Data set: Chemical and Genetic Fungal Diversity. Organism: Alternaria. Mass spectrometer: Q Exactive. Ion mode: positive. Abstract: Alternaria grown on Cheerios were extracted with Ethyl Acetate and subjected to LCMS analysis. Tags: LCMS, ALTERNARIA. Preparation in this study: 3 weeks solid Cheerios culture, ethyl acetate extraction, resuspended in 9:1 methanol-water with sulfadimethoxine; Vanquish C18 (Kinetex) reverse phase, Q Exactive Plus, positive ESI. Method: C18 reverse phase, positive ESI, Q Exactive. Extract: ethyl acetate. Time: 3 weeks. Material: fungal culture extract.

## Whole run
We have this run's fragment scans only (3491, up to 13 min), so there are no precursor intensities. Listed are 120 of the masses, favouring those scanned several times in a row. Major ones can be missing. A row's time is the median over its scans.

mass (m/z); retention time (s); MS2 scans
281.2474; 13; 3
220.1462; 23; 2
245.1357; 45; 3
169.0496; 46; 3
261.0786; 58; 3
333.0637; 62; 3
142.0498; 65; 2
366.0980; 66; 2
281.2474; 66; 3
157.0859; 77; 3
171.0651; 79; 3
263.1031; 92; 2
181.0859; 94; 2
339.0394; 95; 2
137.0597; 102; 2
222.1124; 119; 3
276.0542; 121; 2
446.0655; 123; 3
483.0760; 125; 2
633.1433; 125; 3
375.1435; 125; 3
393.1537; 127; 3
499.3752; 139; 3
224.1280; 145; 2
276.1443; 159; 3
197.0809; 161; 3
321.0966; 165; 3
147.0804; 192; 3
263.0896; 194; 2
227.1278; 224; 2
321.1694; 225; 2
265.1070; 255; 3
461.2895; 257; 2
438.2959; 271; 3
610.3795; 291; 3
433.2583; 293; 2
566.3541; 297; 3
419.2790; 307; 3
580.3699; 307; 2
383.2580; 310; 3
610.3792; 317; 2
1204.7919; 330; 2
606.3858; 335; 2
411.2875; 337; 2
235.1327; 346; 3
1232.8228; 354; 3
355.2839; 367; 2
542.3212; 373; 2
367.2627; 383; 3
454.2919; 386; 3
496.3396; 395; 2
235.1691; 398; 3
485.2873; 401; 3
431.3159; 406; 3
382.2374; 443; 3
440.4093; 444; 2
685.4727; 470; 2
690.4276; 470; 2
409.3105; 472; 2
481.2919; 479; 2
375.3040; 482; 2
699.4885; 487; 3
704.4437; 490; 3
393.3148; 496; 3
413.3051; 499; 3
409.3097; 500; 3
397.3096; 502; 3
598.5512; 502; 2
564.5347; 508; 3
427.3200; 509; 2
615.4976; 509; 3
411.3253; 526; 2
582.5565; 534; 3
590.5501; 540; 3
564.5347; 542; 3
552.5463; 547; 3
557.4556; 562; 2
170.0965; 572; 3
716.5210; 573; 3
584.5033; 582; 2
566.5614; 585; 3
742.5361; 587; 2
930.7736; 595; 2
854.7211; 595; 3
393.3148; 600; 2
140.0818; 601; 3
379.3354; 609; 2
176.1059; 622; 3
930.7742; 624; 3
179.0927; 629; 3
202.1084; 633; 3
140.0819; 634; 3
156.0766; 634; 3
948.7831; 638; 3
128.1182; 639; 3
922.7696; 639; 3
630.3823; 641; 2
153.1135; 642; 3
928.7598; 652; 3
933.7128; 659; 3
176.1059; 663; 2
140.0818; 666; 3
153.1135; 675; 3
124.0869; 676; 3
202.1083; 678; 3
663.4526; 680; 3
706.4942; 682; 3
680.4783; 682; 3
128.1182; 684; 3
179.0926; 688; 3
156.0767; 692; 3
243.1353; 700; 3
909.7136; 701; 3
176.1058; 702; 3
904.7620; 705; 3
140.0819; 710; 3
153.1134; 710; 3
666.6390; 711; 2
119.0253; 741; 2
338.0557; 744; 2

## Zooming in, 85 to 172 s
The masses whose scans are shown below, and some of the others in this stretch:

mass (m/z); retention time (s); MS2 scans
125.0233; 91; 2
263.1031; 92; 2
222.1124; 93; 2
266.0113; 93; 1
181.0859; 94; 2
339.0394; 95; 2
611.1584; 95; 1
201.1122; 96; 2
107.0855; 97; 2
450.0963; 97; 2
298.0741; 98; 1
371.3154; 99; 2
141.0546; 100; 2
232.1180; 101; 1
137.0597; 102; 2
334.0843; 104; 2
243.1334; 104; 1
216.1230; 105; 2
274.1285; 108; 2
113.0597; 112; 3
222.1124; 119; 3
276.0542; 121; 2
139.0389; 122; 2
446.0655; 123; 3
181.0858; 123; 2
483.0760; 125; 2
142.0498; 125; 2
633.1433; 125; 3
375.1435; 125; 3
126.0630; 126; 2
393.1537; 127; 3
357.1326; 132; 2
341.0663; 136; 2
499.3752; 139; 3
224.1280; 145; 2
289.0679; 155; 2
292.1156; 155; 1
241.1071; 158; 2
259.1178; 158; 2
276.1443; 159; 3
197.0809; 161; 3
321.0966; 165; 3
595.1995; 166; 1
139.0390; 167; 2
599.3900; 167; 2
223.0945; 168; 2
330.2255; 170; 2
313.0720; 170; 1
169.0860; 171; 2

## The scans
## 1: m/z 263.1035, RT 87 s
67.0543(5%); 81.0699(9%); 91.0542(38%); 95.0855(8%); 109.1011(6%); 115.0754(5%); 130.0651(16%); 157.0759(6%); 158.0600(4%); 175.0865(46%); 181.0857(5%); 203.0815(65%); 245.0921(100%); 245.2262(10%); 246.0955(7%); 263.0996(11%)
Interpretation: Likely formula C13H14N2O4 ([M+H]+, ion C13H15N2O4+). Confidence 0.98.
Peak formulas, by exact mass: 67.0543 = C5H7+; 81.0699 = C6H9+; 91.0542 = C7H7+; 95.0855 = C7H11+; 115.0754 = C6H11O2+; 130.0651 = C9H8N+; 157.0759 = C10H9N2+; 158.0600 = C10H8NO+; 175.0865 = C10H11N2O+ loss of C3H4O3; 181.0857 = C10H13O3+ loss of C3H2N2O; 203.0815 = C11H11N2O2+ loss of C2H4O2; 245.0921 = C13H13N2O3+ loss of H2O; 263.0996 = C13H15N2O4+ precursor
Ranked candidates for C13H14N2O4 [M+H]+: O=C(O)CC1NC(=O)C(Cc2ccccc2)NC1=O: 0.46; not listed: 0.54

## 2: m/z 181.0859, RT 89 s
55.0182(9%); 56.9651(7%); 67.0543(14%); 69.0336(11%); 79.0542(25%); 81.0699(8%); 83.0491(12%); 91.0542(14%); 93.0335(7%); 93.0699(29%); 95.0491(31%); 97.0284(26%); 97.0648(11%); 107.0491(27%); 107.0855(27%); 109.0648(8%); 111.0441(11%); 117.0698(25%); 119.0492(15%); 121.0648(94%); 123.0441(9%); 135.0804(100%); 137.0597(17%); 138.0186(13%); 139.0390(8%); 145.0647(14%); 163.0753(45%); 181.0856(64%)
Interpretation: Composition C10H13O3+; not identified further. Confidence 1.00.
Peak formulas, by exact mass: 55.0182 = C3H3O+; 67.0543 = C5H7+; 69.0336 = C4H5O+; 79.0542 = C6H7+; 81.0699 = C6H9+; 83.0491 = C5H7O+ loss of C5H6O2; 91.0542 = C7H7+ loss of C3H6O3; 93.0335 = C6H5O+ loss of C4H8O2; 93.0699 = C7H9+ loss of C3H4O3; 95.0491 = C6H7O+ loss of C4H6O2; 97.0284 = C5H5O2+ loss of C5H8O; 97.0648 = C6H9O+ loss of C4H4O2; 107.0491 = C7H7O+ loss of C3H6O2; 107.0855 = C8H11+ loss of C2H2O3; 109.0648 = C7H9O+ loss of C3H4O2; 111.0441 = C6H7O2+ loss of C4H6O; 117.0698 = C9H9+ loss of CH2O2 + H2O; 119.0492 = C8H7O+ loss of C2H6O2; 121.0648 = C8H9O+ loss of C2H4O2; 123.0441 = C7H7O2+ loss of C3H6O; 135.0804 = C9H11O+ loss of CH2O2; 137.0597 = C8H9O2+ loss of C2H4O; 139.0390 = C7H7O3+ loss of C3H6; 145.0647 = C10H9O+ loss of 2 H2O; 163.0753 = C10H11O2+ loss of H2O; 181.0856 = C10H13O3+ precursor

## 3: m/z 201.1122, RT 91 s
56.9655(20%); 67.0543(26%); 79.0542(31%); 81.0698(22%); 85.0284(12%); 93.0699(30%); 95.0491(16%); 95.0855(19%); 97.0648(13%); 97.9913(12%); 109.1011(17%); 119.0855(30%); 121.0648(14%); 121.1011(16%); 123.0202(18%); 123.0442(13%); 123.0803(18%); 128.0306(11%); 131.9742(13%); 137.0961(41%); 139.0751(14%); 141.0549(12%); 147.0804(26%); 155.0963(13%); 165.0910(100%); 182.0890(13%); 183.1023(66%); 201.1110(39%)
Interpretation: Composition C10H17O4+; not identified further. Confidence 1.00.
Peak formulas, by exact mass: 67.0543 = C5H7+; 79.0542 = C6H7+; 81.0698 = C6H9+; 85.0284 = C4H5O2+; 93.0699 = C7H9+; 95.0491 = C6H7O+; 95.0855 = C7H11+; 97.0648 = C6H9O+; 109.1011 = C8H13+ loss of C2H4O4; 119.0855 = C9H11+; 121.0648 = C8H9O+; 121.1011 = C9H13+ loss of CH4O4; 123.0442 = C7H7O2+; 123.0803 = C8H11O+ loss of C2H6O3; 137.0961 = C9H13O+ loss of CH2O2 + H2O; 139.0751 = C8H11O2+ loss of C2H6O2; 141.0549 = C7H9O3+ loss of C3H8O; 147.0804 = C10H11O+ loss of 3 H2O; 165.0910 = C10H13O2+ loss of 2 H2O; 183.1023 = C10H15O3+ loss of H2O; 201.1110 = C10H17O4+ precursor

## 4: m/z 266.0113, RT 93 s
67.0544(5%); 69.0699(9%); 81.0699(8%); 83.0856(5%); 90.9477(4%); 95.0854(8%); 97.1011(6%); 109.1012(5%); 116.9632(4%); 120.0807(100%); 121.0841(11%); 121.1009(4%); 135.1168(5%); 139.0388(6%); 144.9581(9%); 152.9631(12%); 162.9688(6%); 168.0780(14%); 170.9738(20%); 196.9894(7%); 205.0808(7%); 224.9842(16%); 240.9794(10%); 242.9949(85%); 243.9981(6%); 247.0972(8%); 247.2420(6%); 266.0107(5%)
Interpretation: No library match. Formula: undetermined. Low-mass fragments fit 139.0388 C7H7O3+.

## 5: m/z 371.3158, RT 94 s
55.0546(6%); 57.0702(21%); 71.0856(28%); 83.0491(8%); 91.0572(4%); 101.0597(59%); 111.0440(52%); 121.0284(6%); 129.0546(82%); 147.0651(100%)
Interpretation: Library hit: Di(2-ethylhexyl) adipate; C22H42O4; [M+H]+; CCCCC(CC)COC(=O)CCCCC(=O)OCC(CC)CCCC.
Peak formulas, by exact mass: 55.0546 = C4H7+; 57.0702 = C4H9+; 71.0856 = C5H11+; 83.0491 = C5H7O+; 101.0597 = C5H9O2+; 111.0440 = C6H7O2+; 129.0546 = C6H9O3+; 147.0651 = C6H11O4+

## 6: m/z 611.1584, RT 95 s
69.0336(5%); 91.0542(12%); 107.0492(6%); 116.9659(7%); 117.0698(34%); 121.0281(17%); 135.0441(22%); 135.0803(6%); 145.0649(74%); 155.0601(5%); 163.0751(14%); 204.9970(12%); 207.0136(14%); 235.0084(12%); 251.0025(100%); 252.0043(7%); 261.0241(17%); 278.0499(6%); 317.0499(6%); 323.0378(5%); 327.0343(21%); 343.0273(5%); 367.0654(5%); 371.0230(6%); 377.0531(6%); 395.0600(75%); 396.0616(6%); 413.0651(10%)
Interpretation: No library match. Formula: undetermined. Low-mass fragments fit 135.0803 C9H11O+, 117.0698 C9H9+, 107.0492 C7H7O+, 91.0542 C7H7+.

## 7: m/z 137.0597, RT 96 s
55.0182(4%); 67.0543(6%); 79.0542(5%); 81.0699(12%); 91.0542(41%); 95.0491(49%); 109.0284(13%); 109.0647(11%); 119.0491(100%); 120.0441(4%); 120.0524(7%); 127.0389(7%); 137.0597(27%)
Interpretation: Composition C8H9O2+; not identified further. Confidence 1.00.
Peak formulas, by exact mass: 55.0182 = C3H3O+ loss of C5H6O; 67.0543 = C5H7+ loss of C3H2O2; 79.0542 = C6H7+ loss of C2H2O2; 81.0699 = C6H9+ loss of C2O2; 91.0542 = C7H7+ loss of CH2O2; 95.0491 = C6H7O+ loss of C2H2O; 109.0284 = C6H5O2+ loss of C2H4; 109.0647 = C7H9O+ loss of CO; 119.0491 = C8H7O+ loss of H2O; 137.0597 = C8H9O2+ precursor

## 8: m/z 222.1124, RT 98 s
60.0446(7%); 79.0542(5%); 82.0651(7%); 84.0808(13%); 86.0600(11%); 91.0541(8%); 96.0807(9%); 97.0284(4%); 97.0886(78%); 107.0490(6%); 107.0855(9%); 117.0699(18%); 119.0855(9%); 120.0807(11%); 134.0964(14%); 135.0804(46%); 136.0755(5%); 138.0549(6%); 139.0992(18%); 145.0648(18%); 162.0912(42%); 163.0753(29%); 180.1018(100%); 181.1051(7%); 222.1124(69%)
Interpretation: Composition C12H16NO3+; not identified further. Confidence 1.00.
Peak formulas, by exact mass: 60.0446 = C2H6NO+; 79.0542 = C6H7+; 82.0651 = C5H8N+; 84.0808 = C5H10N+; 86.0600 = C4H8NO+; 91.0541 = C7H7+; 96.0807 = C6H10N+; 97.0284 = C5H5O2+; 107.0490 = C7H7O+; 107.0855 = C8H11+; 117.0699 = C9H9+; 119.0855 = C9H11+; 120.0807 = C8H10N+; 134.0964 = C9H12N+ loss of C3H4O3; 135.0804 = C9H11O+ loss of C3H5NO2; 136.0755 = C8H10NO+ loss of C4H6O2; 138.0549 = C7H8NO2+ loss of C5H8O; 145.0648 = C10H9O+ loss of C2H7NO2; 162.0912 = C10H12NO+ loss of C2H4O2; 163.0753 = C10H11O2+ loss of C2H5NO; 180.1018 = C10H14NO2+ loss of C2H2O; 222.1124 = C12H16NO3+ precursor

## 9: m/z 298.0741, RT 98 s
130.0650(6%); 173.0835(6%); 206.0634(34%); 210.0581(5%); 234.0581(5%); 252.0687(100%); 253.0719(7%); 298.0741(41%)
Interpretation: Likely formula C13H15NO5S ([M+H]+, ion C13H16NO5S+). Confidence 0.91.
Peak formulas, by exact mass: 130.0650 = C9H8N+; 206.0634 = C11H12NOS+ loss of C2H4O4; 210.0581 = C10H12NO2S+ loss of C3H4O3; 234.0581 = C12H12NO2S+ loss of CH2O2 + H2O; 252.0687 = C12H14NO3S+ loss of CH2O2; 298.0741 = C13H16NO5S+ precursor

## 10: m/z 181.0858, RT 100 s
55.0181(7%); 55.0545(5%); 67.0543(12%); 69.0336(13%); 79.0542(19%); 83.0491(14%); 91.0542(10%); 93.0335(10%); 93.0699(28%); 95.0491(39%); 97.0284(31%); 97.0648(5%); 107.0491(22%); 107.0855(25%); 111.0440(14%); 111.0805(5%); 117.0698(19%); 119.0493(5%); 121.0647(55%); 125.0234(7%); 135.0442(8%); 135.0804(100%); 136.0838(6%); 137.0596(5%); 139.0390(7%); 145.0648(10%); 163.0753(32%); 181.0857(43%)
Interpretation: Composition C10H13O3+; not identified further. Confidence 1.00.
Peak formulas, by exact mass: 55.0181 = C3H3O+; 55.0545 = C4H7+; 67.0543 = C5H7+; 69.0336 = C4H5O+; 79.0542 = C6H7+; 83.0491 = C5H7O+ loss of C5H6O2; 91.0542 = C7H7+ loss of C3H6O3; 93.0335 = C6H5O+ loss of C4H8O2; 93.0699 = C7H9+ loss of C3H4O3; 95.0491 = C6H7O+ loss of C4H6O2; 97.0284 = C5H5O2+ loss of C5H8O; 97.0648 = C6H9O+ loss of C4H4O2; 107.0491 = C7H7O+ loss of C3H6O2; 107.0855 = C8H11+ loss of C2H2O3; 111.0440 = C6H7O2+ loss of C4H6O; 111.0805 = C7H11O+ loss of C3H2O2; 117.0698 = C9H9+ loss of CH2O2 + H2O; 119.0493 = C8H7O+ loss of C2H6O2; 121.0647 = C8H9O+ loss of C2H4O2; 125.0234 = C6H5O3+ loss of C4H8; 135.0442 = C8H7O2+ loss of C2H6O; 135.0804 = C9H11O+ loss of CH2O2; 137.0596 = C8H9O2+ loss of C2H4O; 139.0390 = C7H7O3+ loss of C3H6; 145.0648 = C10H9O+ loss of 2 H2O; 163.0753 = C10H11O2+ loss of H2O; 181.0857 = C10H13O3+ precursor

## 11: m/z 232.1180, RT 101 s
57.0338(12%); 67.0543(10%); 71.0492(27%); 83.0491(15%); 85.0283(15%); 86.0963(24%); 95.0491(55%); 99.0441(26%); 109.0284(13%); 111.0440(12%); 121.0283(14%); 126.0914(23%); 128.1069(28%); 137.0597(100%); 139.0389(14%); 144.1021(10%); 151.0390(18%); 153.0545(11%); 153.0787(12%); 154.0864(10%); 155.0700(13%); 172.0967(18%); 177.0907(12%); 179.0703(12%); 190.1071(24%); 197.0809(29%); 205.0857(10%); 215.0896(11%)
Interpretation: Composition C10H18NO5+; not identified further. Confidence 0.99.
Peak formulas, by exact mass: 57.0338 = C3H5O+; 67.0543 = C5H7+; 71.0492 = C4H7O+; 83.0491 = C5H7O+; 85.0283 = C4H5O2+; 95.0491 = C6H7O+; 99.0441 = C5H7O2+; 109.0284 = C6H5O2+; 111.0440 = C6H7O2+; 121.0283 = C7H5O2+; 137.0597 = C8H9O2+; 139.0389 = C7H7O3+; 151.0390 = C8H7O3+; 153.0545 = C8H9O3+; 153.0787 = C8H11NO2+•; 154.0864 = C8H12NO2+ loss of C2H6O3; 155.0700 = C8H11O3+ loss of C2H7NO2; 172.0967 = C8H14NO3+ loss of C2H4O2; 179.0703 = C10H11O3+ loss of 2 H2O + NH3; 190.1071 = C8H16NO4+ loss of C2H2O; 197.0809 = C10H13O4+ loss of H2O + NH3

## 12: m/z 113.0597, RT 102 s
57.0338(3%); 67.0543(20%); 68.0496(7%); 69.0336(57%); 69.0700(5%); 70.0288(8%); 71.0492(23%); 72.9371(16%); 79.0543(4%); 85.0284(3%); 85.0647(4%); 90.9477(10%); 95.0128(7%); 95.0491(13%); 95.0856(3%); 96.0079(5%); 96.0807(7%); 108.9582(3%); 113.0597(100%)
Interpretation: Composition C6H9O2+; not identified further. Confidence 1.00.
Peak formulas, by exact mass: 57.0338 = C3H5O+ loss of C3H4O; 67.0543 = C5H7+ loss of CH2O2; 69.0336 = C4H5O+ loss of C2H4O; 69.0700 = C5H9+ loss of CO2; 71.0492 = C4H7O+ loss of C2H2O; 85.0284 = C4H5O2+ loss of C2H4; 85.0647 = C5H9O+ loss of CO; 95.0491 = C6H7O+ loss of H2O; 113.0597 = C6H9O2+ precursor
Ranked candidates for C6H10O3 [M+H-H2O]+: (Hydroxyethyl)methacrylate, C=C(C)C(=O)OCCO: 0.14; not listed: 0.86

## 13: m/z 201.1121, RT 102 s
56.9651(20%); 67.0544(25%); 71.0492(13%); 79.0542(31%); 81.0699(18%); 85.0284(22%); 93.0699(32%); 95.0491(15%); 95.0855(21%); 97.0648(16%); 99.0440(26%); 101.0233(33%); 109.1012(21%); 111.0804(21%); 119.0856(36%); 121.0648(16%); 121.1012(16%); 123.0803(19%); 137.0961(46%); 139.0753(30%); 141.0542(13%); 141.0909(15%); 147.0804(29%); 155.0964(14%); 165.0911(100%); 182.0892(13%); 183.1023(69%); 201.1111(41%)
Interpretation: Composition C10H17O4+; not identified further. Confidence 0.99.
Peak formulas, by exact mass: 67.0544 = C5H7+; 71.0492 = C4H7O+; 79.0542 = C6H7+; 81.0699 = C6H9+; 85.0284 = C4H5O2+; 93.0699 = C7H9+; 95.0491 = C6H7O+; 95.0855 = C7H11+; 97.0648 = C6H9O+; 99.0440 = C5H7O2+; 101.0233 = C4H5O3+; 109.1012 = C8H13+ loss of C2H4O4; 111.0804 = C7H11O+ loss of C3H6O3; 119.0856 = C9H11+; 121.0648 = C8H9O+; 121.1012 = C9H13+ loss of CH4O4; 123.0803 = C8H11O+ loss of C2H6O3; 137.0961 = C9H13O+ loss of CH2O2 + H2O; 139.0753 = C8H11O2+ loss of C2H6O2; 141.0542 = C7H9O3+ loss of C3H8O; 141.0909 = C8H13O2+ loss of C2H4O2; 147.0804 = C10H11O+ loss of 3 H2O; 165.0911 = C10H13O2+ loss of 2 H2O; 183.1023 = C10H15O3+ loss of H2O; 201.1111 = C10H17O4+ precursor

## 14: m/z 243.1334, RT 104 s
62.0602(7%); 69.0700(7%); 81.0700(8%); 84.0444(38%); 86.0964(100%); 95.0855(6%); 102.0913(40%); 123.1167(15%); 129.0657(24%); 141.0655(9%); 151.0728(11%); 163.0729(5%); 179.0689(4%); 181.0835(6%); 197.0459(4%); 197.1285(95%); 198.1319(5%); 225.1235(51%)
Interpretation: Likely formula C11H18N2O4 ([M+H]+, ion C11H19N2O4+). Confidence 0.80.
Peak formulas, by exact mass: 62.0602 = C2H8NO+; 69.0700 = C5H9+; 81.0700 = C6H9+; 84.0444 = C4H6NO+; 86.0964 = C5H12N+; 95.0855 = C7H11+; 102.0913 = C5H12NO+; 123.1167 = C9H15+; 129.0657 = C5H9N2O2+; 141.0655 = C6H9N2O2+; 197.1285 = C10H17N2O2+ loss of CH2O2; 225.1235 = C11H17N2O3+ loss of H2O
Ranked candidates for C11H18N2O4 [M+H]+: 3-(5-butan-2-yl-3,6-dioxopiperazin-2-yl)propanoic acid, CCC(C)C1NC(=O)C(CCC(=O)O)NC1=O: 0.07; PyroglutamylIsoleucine, CCC(C)C(NC(=O)C1CCC(=O)N1)C(=O)O: 0.06; Pyroglutamylleucine, CC(C)CC(NC(=O)C1CCC(=O)N1)C(=O)O: 0.05; not listed: 0.82

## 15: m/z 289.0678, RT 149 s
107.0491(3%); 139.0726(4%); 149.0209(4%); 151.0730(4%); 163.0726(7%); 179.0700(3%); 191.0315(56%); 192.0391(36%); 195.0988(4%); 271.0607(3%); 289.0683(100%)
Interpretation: Likely formula C13H14O6 ([M+Na]+, ion C13H14NaO6+). Confidence 0.96.
Peak formulas, by exact mass: 107.0491 = C7H7O+; 149.0209 = C6H6NaO3+; 179.0700 = C10H11O3+; 191.0315 = C8H8NaO4+ loss of C5H6O2; 192.0391 = C8H9NaO4+•; 289.0683 = C13H14NaO6+ precursor

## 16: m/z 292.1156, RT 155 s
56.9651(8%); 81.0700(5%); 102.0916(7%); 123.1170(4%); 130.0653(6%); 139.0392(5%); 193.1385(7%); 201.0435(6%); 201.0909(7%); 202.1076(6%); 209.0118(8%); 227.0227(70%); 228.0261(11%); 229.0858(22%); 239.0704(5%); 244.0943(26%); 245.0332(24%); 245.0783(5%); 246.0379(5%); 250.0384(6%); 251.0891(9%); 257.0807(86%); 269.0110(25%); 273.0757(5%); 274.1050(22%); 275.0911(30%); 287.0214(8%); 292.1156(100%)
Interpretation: Best ion formula, uncertain: C13H19NNaO5+. Another ion of the same compound would help confirm this.

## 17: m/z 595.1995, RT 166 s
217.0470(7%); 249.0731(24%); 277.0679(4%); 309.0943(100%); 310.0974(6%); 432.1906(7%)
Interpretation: Composition C26H36NaO14+; not identified further. Confidence 0.99.
Peak formulas, by exact mass: 217.0470 = C10H10NaO4+; 249.0731 = C11H14NaO5+; 277.0679 = C12H14NaO6+; 309.0943 = C13H18NaO7+

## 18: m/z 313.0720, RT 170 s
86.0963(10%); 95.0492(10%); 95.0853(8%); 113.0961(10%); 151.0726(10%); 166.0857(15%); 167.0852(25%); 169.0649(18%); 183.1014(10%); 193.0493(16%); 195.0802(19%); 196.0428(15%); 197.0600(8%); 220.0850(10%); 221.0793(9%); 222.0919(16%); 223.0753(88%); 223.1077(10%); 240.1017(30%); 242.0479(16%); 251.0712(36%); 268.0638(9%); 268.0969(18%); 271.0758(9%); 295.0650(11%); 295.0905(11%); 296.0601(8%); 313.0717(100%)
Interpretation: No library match. Formula: undetermined. Low-mass fragments fit 95.0853 C7H11+, 95.0492 C6H7O+, 86.0963 C5H12N+.

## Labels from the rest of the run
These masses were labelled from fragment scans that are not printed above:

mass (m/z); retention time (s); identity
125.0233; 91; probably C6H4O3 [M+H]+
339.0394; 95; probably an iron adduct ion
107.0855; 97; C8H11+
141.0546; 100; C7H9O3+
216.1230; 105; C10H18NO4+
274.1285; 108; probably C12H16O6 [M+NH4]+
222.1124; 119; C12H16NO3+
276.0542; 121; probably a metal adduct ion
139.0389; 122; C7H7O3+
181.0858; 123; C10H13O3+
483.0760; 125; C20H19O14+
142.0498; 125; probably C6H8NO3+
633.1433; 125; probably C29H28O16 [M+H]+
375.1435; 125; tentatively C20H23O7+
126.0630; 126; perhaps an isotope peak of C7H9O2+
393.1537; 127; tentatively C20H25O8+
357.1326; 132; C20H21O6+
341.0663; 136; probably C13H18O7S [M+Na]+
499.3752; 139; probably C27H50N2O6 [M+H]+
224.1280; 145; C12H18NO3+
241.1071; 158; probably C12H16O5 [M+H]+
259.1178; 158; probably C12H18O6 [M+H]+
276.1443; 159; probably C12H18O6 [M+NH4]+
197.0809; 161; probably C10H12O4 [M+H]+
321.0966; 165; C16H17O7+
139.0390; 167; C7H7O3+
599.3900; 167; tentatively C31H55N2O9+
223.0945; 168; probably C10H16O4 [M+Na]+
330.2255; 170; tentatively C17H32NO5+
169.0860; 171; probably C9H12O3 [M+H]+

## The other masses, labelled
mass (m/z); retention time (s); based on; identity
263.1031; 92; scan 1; probably C13H14N2O4 [M+H]+
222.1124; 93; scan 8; C12H16NO3+
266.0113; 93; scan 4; not assigned
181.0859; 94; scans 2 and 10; C10H13O3+
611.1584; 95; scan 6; not assigned
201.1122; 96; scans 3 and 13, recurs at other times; C10H17O4+ (perhaps background, or a peak's tail)
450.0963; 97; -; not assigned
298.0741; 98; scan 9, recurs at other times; probably C13H15NO5S [M+H]+ (perhaps background, or a peak's tail)
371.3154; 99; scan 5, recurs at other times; putatively Di(2-ethylhexyl) adipate, C22H42O4 [M+H]+, usually a lab contaminant (perhaps background, or a peak's tail)
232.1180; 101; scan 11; C10H18NO5+
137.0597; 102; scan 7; C8H9O2+
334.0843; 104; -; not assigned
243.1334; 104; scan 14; probably C11H18N2O4 [M+H]+
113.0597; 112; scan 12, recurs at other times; C6H9O2+ (perhaps background, or a peak's tail)
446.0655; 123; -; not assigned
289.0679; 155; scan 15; probably C13H14O6 [M+Na]+
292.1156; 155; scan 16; tentatively C13H19NNaO5+
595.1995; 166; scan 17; C26H36NaO14+
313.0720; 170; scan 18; not assigned